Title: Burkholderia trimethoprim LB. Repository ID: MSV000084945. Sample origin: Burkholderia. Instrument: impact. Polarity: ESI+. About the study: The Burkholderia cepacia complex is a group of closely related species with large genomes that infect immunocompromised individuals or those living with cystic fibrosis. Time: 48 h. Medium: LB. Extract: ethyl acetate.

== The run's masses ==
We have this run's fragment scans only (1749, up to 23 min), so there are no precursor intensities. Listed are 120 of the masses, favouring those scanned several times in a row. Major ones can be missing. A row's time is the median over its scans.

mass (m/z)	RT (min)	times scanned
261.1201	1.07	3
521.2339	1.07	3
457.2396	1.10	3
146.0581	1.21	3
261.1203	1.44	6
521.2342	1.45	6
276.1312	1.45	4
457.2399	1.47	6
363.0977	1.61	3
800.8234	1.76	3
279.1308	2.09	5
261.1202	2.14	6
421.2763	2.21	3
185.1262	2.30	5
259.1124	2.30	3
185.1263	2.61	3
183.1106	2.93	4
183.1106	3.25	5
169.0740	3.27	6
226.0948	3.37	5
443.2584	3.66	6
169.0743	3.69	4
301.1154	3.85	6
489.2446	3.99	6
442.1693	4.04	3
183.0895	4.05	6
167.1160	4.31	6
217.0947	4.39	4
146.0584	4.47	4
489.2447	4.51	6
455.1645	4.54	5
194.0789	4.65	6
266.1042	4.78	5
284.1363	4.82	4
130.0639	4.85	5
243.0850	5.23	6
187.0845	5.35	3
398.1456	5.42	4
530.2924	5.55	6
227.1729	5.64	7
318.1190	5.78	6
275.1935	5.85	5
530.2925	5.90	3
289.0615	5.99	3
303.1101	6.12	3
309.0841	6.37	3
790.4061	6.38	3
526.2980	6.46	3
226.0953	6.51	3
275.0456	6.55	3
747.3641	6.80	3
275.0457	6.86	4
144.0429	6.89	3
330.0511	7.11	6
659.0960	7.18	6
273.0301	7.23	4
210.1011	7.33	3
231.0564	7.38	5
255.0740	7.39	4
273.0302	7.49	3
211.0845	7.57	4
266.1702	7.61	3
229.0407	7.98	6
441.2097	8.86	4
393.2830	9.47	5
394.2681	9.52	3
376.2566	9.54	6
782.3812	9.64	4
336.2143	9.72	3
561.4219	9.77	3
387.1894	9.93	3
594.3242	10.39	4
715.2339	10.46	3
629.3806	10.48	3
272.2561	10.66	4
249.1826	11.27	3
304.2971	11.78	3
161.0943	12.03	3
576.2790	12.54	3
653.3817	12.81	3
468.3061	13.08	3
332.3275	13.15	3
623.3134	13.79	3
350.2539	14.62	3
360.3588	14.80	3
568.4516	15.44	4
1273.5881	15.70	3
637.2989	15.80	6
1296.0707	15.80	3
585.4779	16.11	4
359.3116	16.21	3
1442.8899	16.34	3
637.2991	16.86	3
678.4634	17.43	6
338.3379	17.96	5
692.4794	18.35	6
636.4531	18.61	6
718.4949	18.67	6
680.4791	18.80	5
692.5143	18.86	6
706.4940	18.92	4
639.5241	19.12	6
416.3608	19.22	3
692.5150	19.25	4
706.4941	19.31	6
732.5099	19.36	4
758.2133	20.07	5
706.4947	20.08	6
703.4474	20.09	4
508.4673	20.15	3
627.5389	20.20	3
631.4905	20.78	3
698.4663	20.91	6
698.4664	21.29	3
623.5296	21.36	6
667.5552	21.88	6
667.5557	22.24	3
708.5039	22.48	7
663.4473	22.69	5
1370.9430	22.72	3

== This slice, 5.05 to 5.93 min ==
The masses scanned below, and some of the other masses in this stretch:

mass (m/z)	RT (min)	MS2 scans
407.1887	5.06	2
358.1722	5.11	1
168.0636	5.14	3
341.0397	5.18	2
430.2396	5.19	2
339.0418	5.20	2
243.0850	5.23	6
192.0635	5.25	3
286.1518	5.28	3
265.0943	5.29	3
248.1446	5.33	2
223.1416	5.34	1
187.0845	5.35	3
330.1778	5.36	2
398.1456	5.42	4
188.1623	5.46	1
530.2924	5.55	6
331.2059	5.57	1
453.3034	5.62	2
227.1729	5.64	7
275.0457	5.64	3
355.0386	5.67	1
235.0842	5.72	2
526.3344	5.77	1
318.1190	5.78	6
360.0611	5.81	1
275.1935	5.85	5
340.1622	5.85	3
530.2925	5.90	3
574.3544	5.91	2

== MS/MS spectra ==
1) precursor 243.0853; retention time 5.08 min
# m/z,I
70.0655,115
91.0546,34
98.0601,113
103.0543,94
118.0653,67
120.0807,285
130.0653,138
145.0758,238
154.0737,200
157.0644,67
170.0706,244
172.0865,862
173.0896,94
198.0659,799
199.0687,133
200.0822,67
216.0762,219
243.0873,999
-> Level 3: C12H10N4O2 | [M+H]+ | lumichrome or isomer | Cc1cc2nc3[nH]c(=O)[nH]c(=O)c3nc2cc1C.
Peak assignments:
  m/z 91.0546 C7H7+
  m/z 103.0543 C8H7+
  m/z 118.0653 C8H8N+
  m/z 130.0653 C9H8N+
  m/z 145.0758 C9H9N2+ loss of C3H2N2O2
  m/z 170.0706 C10H8N3+ loss of C2H3NO2
  m/z 172.0865 C10H10N3+ loss of C2HNO2
  m/z 198.0659 C11H8N3O+ loss of CH3NO
  m/z 200.0822 C11H10N3O+ loss of HNCO
  m/z 216.0762 C11H10N3O2+ loss of HCN
  m/z 243.0873 C12H11N4O2+ precursor

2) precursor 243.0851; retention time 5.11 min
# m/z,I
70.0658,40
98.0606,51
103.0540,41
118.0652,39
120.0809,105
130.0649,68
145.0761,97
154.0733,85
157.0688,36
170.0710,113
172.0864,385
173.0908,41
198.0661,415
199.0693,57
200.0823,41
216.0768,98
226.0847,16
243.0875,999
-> Best structure, with high confidence: lumichrome, Cc1cc2nc3[nH]c(=O)[nH]c(=O)c3nc2cc1C (C12H10N4O2, [M+H]+).
Peak assignments:
  m/z 103.0540 C8H7+
  m/z 118.0652 C8H8N+
  m/z 130.0649 C9H8N+
  m/z 145.0761 C9H9N2+ loss of C3H2N2O2
  m/z 170.0710 C10H8N3+ loss of C2H3NO2
  m/z 172.0864 C10H10N3+ loss of C2HNO2
  m/z 198.0661 C11H8N3O+ loss of CH3NO
  m/z 200.0823 C11H10N3O+ loss of HNCO
  m/z 216.0768 C11H10N3O2+ loss of HCN
  m/z 243.0875 C12H11N4O2+ precursor
Structure candidates for C12H10N4O2 [M+H]+, most likely first:
  lumichrome, Cc1cc2nc3[nH]c(=O)[nH]c(=O)c3nc2cc1C (0.91)
  something else (0.09)

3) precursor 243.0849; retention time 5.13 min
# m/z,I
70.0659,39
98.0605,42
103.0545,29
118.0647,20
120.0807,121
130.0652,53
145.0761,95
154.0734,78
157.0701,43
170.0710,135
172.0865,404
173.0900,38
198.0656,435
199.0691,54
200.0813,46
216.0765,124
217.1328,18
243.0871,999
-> Best structure, with high confidence: lumichrome, Cc1cc2nc3[nH]c(=O)[nH]c(=O)c3nc2cc1C (C12H10N4O2, [M+H]+).
Peak assignments:
  m/z 103.0545 C8H7+
  m/z 118.0647 C8H8N+
  m/z 130.0652 C9H8N+
  m/z 145.0761 C9H9N2+ loss of C3H2N2O2
  m/z 170.0710 C10H8N3+ loss of C2H3NO2
  m/z 172.0865 C10H10N3+ loss of C2HNO2
  m/z 198.0656 C11H8N3O+ loss of CH3NO
  m/z 200.0813 C11H10N3O+ loss of HNCO
  m/z 216.0765 C11H10N3O2+ loss of HCN
  m/z 243.0871 C12H11N4O2+ precursor
Structure candidates for C12H10N4O2 [M+H]+, most likely first:
  lumichrome, Cc1cc2nc3[nH]c(=O)[nH]c(=O)c3nc2cc1C (0.91)
  something else (0.09)

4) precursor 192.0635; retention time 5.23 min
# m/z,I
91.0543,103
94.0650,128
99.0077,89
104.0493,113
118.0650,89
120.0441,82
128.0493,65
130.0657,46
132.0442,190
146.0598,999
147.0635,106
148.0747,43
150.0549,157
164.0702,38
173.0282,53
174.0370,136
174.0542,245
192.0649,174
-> C10H10NO3+; most likely C10H9NO3 as [M+H]+. No structure assigned.
Peak assignments:
  m/z 91.0543 C7H7+
  m/z 94.0650 C6H8N+ loss of C4H2O3
  m/z 99.0077 C4H3O3+ loss of C6H7N
  m/z 104.0493 C7H6N+ loss of C3H4O3
  m/z 118.0650 C8H8N+ loss of C2H2O3
  m/z 120.0441 C7H6NO+ loss of C3H4O2
  m/z 128.0493 C9H6N+ loss of CH2O2 + H2O
  m/z 130.0657 C9H8N+ loss of CH2O3
  m/z 132.0442 C8H6NO+ loss of C2H4O2
  m/z 146.0598 C9H8NO+ loss of CH2O2
  m/z 148.0747 C9H10NO+ loss of CO2
  m/z 150.0549 C8H8NO2+ loss of C2H2O
  m/z 174.0542 C10H8NO2+ loss of H2O
  m/z 192.0649 C10H10NO3+ precursor

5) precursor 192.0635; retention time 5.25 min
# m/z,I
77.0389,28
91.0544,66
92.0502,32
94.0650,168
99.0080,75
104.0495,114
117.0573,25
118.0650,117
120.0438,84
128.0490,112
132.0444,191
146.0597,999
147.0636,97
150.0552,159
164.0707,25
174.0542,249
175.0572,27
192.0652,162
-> C10H10NO3+; most likely C10H9NO3 as [M+H]+. No structure assigned.
Peak assignments:
  m/z 91.0544 C7H7+
  m/z 94.0650 C6H8N+ loss of C4H2O3
  m/z 99.0080 C4H3O3+ loss of C6H7N
  m/z 104.0495 C7H6N+ loss of C3H4O3
  m/z 118.0650 C8H8N+ loss of C2H2O3
  m/z 120.0438 C7H6NO+ loss of C3H4O2
  m/z 128.0490 C9H6N+ loss of CH2O2 + H2O
  m/z 132.0444 C8H6NO+ loss of C2H4O2
  m/z 146.0597 C9H8NO+ loss of CH2O2
  m/z 150.0552 C8H8NO2+ loss of C2H2O
  m/z 174.0542 C10H8NO2+ loss of H2O
  m/z 192.0652 C10H10NO3+ precursor

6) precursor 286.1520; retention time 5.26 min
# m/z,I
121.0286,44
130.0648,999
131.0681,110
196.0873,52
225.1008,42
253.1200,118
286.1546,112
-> Best ion formula, uncertain: C16H20N3O2+.
Peak assignments:
  m/z 121.0286 C7H5O2+
  m/z 130.0648 C9H8N+
  m/z 196.0873 C12H10N3+ loss of C4H10O2
  m/z 253.1200 C15H15N3O+•
  m/z 286.1546 C16H20N3O2+ precursor
Structure candidates for C16H19N3O2 [M+H]+, most likely first:
  CN1C(=O)COC2CN(Cc3c[nH]c4ccccc34)CC21 (0.17)
  O=C1COC2CCN(Cc3ccc4cc[nH]c4c3)CC2N1 (0.03)
  something else (0.80)

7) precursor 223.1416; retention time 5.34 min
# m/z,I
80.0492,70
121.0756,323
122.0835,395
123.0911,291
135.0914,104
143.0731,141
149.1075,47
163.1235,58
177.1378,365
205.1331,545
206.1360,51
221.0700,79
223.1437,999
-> Best ion formula, uncertain: C12H19N2O2+.
Peak assignments:
  m/z 80.0492 C5H6N+
  m/z 121.0756 C7H9N2+
  m/z 122.0835 C7H10N2+•
  m/z 123.0911 C7H11N2+
  m/z 135.0914 C8H11N2+ loss of C4H8O2
  m/z 143.0731 C10H9N+•
  m/z 149.1075 C9H13N2+ loss of C3H6O2
  m/z 163.1235 C10H15N2+ loss of C2H4O2
  m/z 177.1378 C11H17N2+ loss of CH2O2
  m/z 205.1331 C12H17N2O+ loss of H2O
  m/z 223.1437 C12H19N2O2+ precursor

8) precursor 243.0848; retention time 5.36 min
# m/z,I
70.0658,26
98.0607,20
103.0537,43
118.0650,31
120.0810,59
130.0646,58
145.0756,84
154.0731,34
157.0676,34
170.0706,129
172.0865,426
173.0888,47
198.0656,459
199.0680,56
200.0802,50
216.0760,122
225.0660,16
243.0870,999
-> Best structure, with high confidence: lumichrome, Cc1cc2nc3[nH]c(=O)[nH]c(=O)c3nc2cc1C (C12H10N4O2, [M+H]+). Likely class: Pteridines and derivatives.
Peak assignments:
  m/z 103.0537 C8H7+
  m/z 118.0650 C8H8N+
  m/z 130.0646 C9H8N+
  m/z 145.0756 C9H9N2+ loss of C3H2N2O2
  m/z 170.0706 C10H8N3+ loss of C2H3NO2
  m/z 172.0865 C10H10N3+ loss of C2HNO2
  m/z 198.0656 C11H8N3O+ loss of CH3NO
  m/z 216.0760 C11H10N3O2+ loss of HCN
  m/z 243.0870 C12H11N4O2+ precursor
Structure candidates for C12H10N4O2 [M+H]+, most likely first:
  lumichrome, Cc1cc2nc3[nH]c(=O)[nH]c(=O)c3nc2cc1C (0.93)
  something else (0.07)

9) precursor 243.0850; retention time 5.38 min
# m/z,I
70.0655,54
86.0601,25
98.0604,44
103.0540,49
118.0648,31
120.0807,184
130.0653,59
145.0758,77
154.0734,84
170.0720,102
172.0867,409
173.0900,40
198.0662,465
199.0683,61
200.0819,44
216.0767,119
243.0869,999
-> Best structure, with high confidence: lumichrome, Cc1cc2nc3[nH]c(=O)[nH]c(=O)c3nc2cc1C (C12H10N4O2, [M+H]+). Likely class: Pteridines and derivatives.
Peak assignments:
  m/z 103.0540 C8H7+
  m/z 118.0648 C8H8N+
  m/z 130.0653 C9H8N+
  m/z 145.0758 C9H9N2+ loss of C3H2N2O2
  m/z 170.0720 C10H8N3+ loss of C2H3NO2
  m/z 172.0867 C10H10N3+ loss of C2HNO2
  m/z 198.0662 C11H8N3O+ loss of CH3NO
  m/z 200.0819 C11H10N3O+ loss of HNCO
  m/z 216.0767 C11H10N3O2+ loss of HCN
  m/z 243.0869 C12H11N4O2+ precursor
Structure candidates for C12H10N4O2 [M+H]+, most likely first:
  lumichrome, Cc1cc2nc3[nH]c(=O)[nH]c(=O)c3nc2cc1C (0.90)
  something else (0.10)

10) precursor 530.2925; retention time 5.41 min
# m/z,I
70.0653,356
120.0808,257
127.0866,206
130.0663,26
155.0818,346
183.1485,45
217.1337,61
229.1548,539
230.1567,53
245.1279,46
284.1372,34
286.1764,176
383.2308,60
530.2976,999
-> C27H40N5O6+; most likely C27H39N5O6 as [M+H]+. No structure assigned.
Peak assignments:
  m/z 70.0653 C4H8N+
  m/z 120.0808 C8H10N+
  m/z 127.0866 C6H11N2O+
  m/z 155.0818 C7H11N2O2+
  m/z 183.1485 C10H19N2O+
  m/z 217.1337 C13H17N2O+
  m/z 229.1548 C11H21N2O3+
  m/z 245.1279 C14H17N2O2+
  m/z 286.1764 C13H24N3O4+
  m/z 530.2976 C27H40N5O6+ precursor
Structure candidates for C27H39N5O6 [M+H]+, most likely first:
  CCC(C)C(NC(=O)C1CCCN1C(=O)C(Cc1ccccc1)NC(=O)C1CCCN1C(=O)CN)C(=O)O (0.49)
  CC(C)CC(NC(=O)C1CCCN1C(=O)C(Cc1ccccc1)NC(=O)C1CCCN1C(=O)CN)C(=O)O (0.21)
  something else (0.30)

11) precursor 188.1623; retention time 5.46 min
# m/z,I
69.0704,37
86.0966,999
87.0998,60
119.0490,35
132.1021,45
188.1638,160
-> C10H22NO2+; most likely C10H21NO2 as [M+H]+. No structure assigned.
Peak assignments:
  m/z 86.0966 C5H12N+
  m/z 132.1021 C6H14NO2+ loss of C4H8
  m/z 188.1638 C10H22NO2+ precursor

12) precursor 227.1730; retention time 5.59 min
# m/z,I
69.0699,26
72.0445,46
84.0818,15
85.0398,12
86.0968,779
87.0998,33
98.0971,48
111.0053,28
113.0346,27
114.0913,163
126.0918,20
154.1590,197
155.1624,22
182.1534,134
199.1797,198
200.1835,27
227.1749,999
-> Composition C12H23N2O2+; not identified further.
Peak assignments:
  m/z 72.0445 C3H6NO+
  m/z 86.0968 C5H12N+
  m/z 98.0971 C6H12N+
  m/z 114.0913 C6H12NO+
  m/z 154.1590 C10H20N+ loss of C2H3NO2
  m/z 182.1534 C11H20NO+ loss of CH3NO
  m/z 199.1797 C11H23N2O+ loss of CO
  m/z 227.1749 C12H23N2O2+ precursor

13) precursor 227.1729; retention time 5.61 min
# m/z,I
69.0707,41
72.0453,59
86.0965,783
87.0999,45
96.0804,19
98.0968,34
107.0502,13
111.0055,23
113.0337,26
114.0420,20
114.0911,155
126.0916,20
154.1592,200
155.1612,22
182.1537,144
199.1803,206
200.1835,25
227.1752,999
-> Composition C12H23N2O2+; not identified further. Likely class: Carboxylic acids and derivatives.
Peak assignments:
  m/z 69.0707 C5H9+
  m/z 72.0453 C3H6NO+
  m/z 86.0965 C5H12N+
  m/z 98.0968 C6H12N+
  m/z 114.0911 C6H12NO+
  m/z 154.1592 C10H20N+ loss of C2H3NO2
  m/z 182.1537 C11H20NO+ loss of CH3NO
  m/z 199.1803 C11H23N2O+ loss of CO
  m/z 227.1752 C12H23N2O2+ precursor

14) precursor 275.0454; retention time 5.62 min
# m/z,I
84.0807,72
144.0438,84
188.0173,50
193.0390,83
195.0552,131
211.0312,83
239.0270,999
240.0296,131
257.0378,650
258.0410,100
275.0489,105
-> C13H11N2O3S+; most likely C13H10N2O3S as [M+H]+. No structure assigned.
Peak assignments:
  m/z 144.0438 C9H6NO+
  m/z 188.0173 C10H6NOS+ loss of C3H5NO2
  m/z 195.0552 C12H7N2O+ loss of CH4O2S
  m/z 211.0312 C12H7N2S+ loss of CH2O2 + H2O
  m/z 239.0270 C13H7N2OS+ loss of 2 H2O
  m/z 257.0378 C13H9N2O2S+ loss of H2O
  m/z 275.0489 C13H11N2O3S+ precursor

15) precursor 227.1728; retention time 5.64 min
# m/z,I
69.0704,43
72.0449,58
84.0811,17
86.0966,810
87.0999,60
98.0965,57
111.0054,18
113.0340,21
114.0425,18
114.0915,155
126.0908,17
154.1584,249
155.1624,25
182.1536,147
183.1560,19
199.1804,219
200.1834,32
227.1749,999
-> Composition C12H23N2O2+; not identified further.
Peak assignments:
  m/z 69.0704 C5H9+
  m/z 72.0449 C3H6NO+
  m/z 86.0966 C5H12N+
  m/z 98.0965 C6H12N+
  m/z 114.0915 C6H12NO+
  m/z 154.1584 C10H20N+ loss of C2H3NO2
  m/z 182.1536 C11H20NO+ loss of CH3NO
  m/z 199.1804 C11H23N2O+ loss of CO
  m/z 227.1749 C12H23N2O2+ precursor

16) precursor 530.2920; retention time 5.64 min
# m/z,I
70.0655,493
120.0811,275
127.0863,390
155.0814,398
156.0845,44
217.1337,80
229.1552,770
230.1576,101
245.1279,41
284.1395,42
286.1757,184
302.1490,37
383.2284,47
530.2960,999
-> C27H40N5O6+; most likely C27H39N5O6 as [M+H]+. No structure assigned.
Peak assignments:
  m/z 70.0655 C4H8N+
  m/z 120.0811 C8H10N+
  m/z 127.0863 C6H11N2O+
  m/z 155.0814 C7H11N2O2+
  m/z 217.1337 C13H17N2O+
  m/z 229.1552 C11H21N2O3+
  m/z 245.1279 C14H17N2O2+
  m/z 284.1395 C16H18N3O2+
  m/z 286.1757 C13H24N3O4+
  m/z 302.1490 C16H20N3O3+
  m/z 383.2284 C18H31N4O5+
  m/z 530.2960 C27H40N5O6+ precursor
Structure candidates for C27H39N5O6 [M+H]+, most likely first:
  CCC(C)C(NC(=O)C1CCCN1C(=O)C(Cc1ccccc1)NC(=O)C1CCCN1C(=O)CN)C(=O)O (0.49)
  CC(C)CC(NC(=O)C1CCCN1C(=O)C(Cc1ccccc1)NC(=O)C1CCCN1C(=O)CN)C(=O)O (0.21)
  something else (0.30)

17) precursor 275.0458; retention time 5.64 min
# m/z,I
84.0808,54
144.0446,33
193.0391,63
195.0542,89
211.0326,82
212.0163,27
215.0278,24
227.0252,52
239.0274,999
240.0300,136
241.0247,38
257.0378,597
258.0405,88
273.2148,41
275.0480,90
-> C13H11N2O3S+; most likely C13H10N2O3S as [M+H]+. No structure assigned.
Peak assignments:
  m/z 195.0542 C12H7N2O+ loss of CH4O2S
  m/z 211.0326 C12H7N2S+ loss of CH2O2 + H2O
  m/z 239.0274 C13H7N2OS+ loss of 2 H2O
  m/z 257.0378 C13H9N2O2S+ loss of H2O
  m/z 275.0480 C13H11N2O3S+ precursor

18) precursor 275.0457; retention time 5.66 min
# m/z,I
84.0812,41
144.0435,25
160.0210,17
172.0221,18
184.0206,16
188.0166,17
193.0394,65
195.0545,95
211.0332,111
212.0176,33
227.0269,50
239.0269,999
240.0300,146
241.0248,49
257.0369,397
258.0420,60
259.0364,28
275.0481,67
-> C13H11N2O3S+; most likely C13H10N2O3S as [M+H]+. No structure assigned.
Peak assignments:
  m/z 195.0545 C12H7N2O+ loss of CH4O2S
  m/z 211.0332 C12H7N2S+ loss of CH2O2 + H2O
  m/z 227.0269 C12H7N2OS+ loss of CH4O2
  m/z 239.0269 C13H7N2OS+ loss of 2 H2O
  m/z 257.0369 C13H9N2O2S+ loss of H2O
  m/z 275.0481 C13H11N2O3S+ precursor

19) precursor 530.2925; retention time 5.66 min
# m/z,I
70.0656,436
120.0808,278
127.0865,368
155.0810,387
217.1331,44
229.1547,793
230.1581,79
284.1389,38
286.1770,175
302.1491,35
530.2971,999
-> C27H40N5O6+; most likely C27H39N5O6 as [M+H]+. No structure assigned. Likely class: Polypeptides.
Peak assignments:
  m/z 70.0656 C4H8N+
  m/z 120.0808 C8H10N+
  m/z 127.0865 C6H11N2O+
  m/z 155.0810 C7H11N2O2+
  m/z 217.1331 C13H17N2O+
  m/z 229.1547 C11H21N2O3+
  m/z 284.1389 C16H18N3O2+
  m/z 302.1491 C16H20N3O3+
  m/z 530.2971 C27H40N5O6+ precursor
Structure candidates for C27H39N5O6 [M+H]+, most likely first:
  CCC(C)C(NC(=O)C1CCCN1C(=O)C(Cc1ccccc1)NC(=O)C1CCCN1C(=O)CN)C(=O)O (0.49)
  CC(C)CC(NC(=O)C1CCCN1C(=O)C(Cc1ccccc1)NC(=O)C1CCCN1C(=O)CN)C(=O)O (0.21)
  something else (0.30)

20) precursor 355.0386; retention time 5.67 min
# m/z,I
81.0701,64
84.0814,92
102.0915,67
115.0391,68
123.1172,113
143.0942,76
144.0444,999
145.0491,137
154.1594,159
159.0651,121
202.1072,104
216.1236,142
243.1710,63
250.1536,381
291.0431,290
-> Fragments with one fitting formula: 154.1594 C10H20N+, 123.1172 C9H15+, 115.0391 C5H7O3+, 102.0915 C5H12NO+, 84.0814 C5H10N+, 81.0701 C6H9+.

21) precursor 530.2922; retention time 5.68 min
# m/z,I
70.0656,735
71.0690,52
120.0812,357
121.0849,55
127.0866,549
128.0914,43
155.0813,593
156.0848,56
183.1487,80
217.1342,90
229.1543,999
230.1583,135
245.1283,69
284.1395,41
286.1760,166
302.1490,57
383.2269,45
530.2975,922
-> C27H40N5O6+; most likely C27H39N5O6 as [M+H]+. No structure assigned.
Peak assignments:
  m/z 70.0656 C4H8N+
  m/z 120.0812 C8H10N+
  m/z 127.0866 C6H11N2O+
  m/z 155.0813 C7H11N2O2+
  m/z 183.1487 C10H19N2O+
  m/z 217.1342 C13H17N2O+
  m/z 229.1543 C11H21N2O3+
  m/z 245.1283 C14H17N2O2+
  m/z 284.1395 C16H18N3O2+
  m/z 286.1760 C13H24N3O4+
  m/z 302.1490 C16H20N3O3+
  m/z 383.2269 C18H31N4O5+
  m/z 530.2975 C27H40N5O6+ precursor
Structure candidates for C27H39N5O6 [M+H]+, most likely first:
  CCC(C)C(NC(=O)C1CCCN1C(=O)C(Cc1ccccc1)NC(=O)C1CCCN1C(=O)CN)C(=O)O (0.49)
  CC(C)CC(NC(=O)C1CCCN1C(=O)C(Cc1ccccc1)NC(=O)C1CCCN1C(=O)CN)C(=O)O (0.21)
  something else (0.30)

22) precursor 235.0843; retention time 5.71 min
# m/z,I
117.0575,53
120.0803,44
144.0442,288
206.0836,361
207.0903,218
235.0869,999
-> C15H11N2O+; most likely C15H10N2O as [M+H]+. No structure assigned. This scan alone may not settle the call.
Peak assignments:
  m/z 117.0575 C8H7N+•
  m/z 144.0442 C9H6NO+ loss of C6H5N
  m/z 206.0836 C14H10N2+•
  m/z 235.0869 C15H11N2O+ precursor

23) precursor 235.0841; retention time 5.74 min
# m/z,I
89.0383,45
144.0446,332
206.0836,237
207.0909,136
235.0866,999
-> C15H11N2O+; most likely C15H10N2O as [M+H]+. No structure assigned. This scan alone may not settle the call.
Peak assignments:
  m/z 89.0383 C7H5+
  m/z 144.0446 C9H6NO+ loss of C6H5N
  m/z 206.0836 C14H10N2+•
  m/z 207.0909 C14H11N2+ loss of CO
  m/z 235.0866 C15H11N2O+ precursor

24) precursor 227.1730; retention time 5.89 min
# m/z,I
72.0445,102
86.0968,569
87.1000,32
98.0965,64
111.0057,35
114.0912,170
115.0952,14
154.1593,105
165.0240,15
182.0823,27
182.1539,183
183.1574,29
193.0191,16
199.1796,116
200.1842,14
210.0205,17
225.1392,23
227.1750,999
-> Composition C12H23N2O2+; not identified further.
Peak assignments:
  m/z 72.0445 C3H6NO+
  m/z 86.0968 C5H12N+
  m/z 98.0965 C6H12N+
  m/z 114.0912 C6H12NO+
  m/z 154.1593 C10H20N+ loss of C2H3NO2
  m/z 182.1539 C11H20NO+ loss of CH3NO
  m/z 199.1796 C11H23N2O+ loss of CO
  m/z 227.1750 C12H23N2O2+ precursor

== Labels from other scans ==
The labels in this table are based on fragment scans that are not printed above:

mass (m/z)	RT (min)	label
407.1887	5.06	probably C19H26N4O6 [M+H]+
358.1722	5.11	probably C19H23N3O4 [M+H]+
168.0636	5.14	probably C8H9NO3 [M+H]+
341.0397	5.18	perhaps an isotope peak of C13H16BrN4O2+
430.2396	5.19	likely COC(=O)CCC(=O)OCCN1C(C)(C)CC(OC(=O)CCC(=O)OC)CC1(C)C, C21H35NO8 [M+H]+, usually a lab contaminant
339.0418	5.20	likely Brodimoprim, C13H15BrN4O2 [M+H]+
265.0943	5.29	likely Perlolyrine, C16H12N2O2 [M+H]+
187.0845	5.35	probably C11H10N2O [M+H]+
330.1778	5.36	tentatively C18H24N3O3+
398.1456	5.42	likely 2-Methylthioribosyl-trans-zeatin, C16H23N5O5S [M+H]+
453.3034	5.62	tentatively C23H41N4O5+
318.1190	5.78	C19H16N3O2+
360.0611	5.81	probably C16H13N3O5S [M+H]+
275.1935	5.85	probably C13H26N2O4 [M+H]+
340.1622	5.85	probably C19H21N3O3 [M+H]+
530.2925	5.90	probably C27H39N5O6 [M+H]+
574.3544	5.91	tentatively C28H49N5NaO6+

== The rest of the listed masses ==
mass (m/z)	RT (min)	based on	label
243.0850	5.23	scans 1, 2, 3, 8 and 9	lumichrome, C12H10N4O2 [M+H]+
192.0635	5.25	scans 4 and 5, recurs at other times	probably C10H9NO3 [M+H]+ (perhaps background, or a peak's tail)
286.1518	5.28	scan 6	tentatively C16H20N3O2+
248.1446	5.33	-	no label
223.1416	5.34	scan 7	tentatively C12H19N2O2+
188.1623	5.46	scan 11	probably C10H21NO2 [M+H]+
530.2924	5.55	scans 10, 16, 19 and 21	probably C27H39N5O6 [M+H]+
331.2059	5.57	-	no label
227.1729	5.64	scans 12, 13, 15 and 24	C12H23N2O2+
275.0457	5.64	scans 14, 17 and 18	probably C13H10N2O3S [M+H]+
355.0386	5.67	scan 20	no label
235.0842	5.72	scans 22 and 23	probably C15H10N2O [M+H]+
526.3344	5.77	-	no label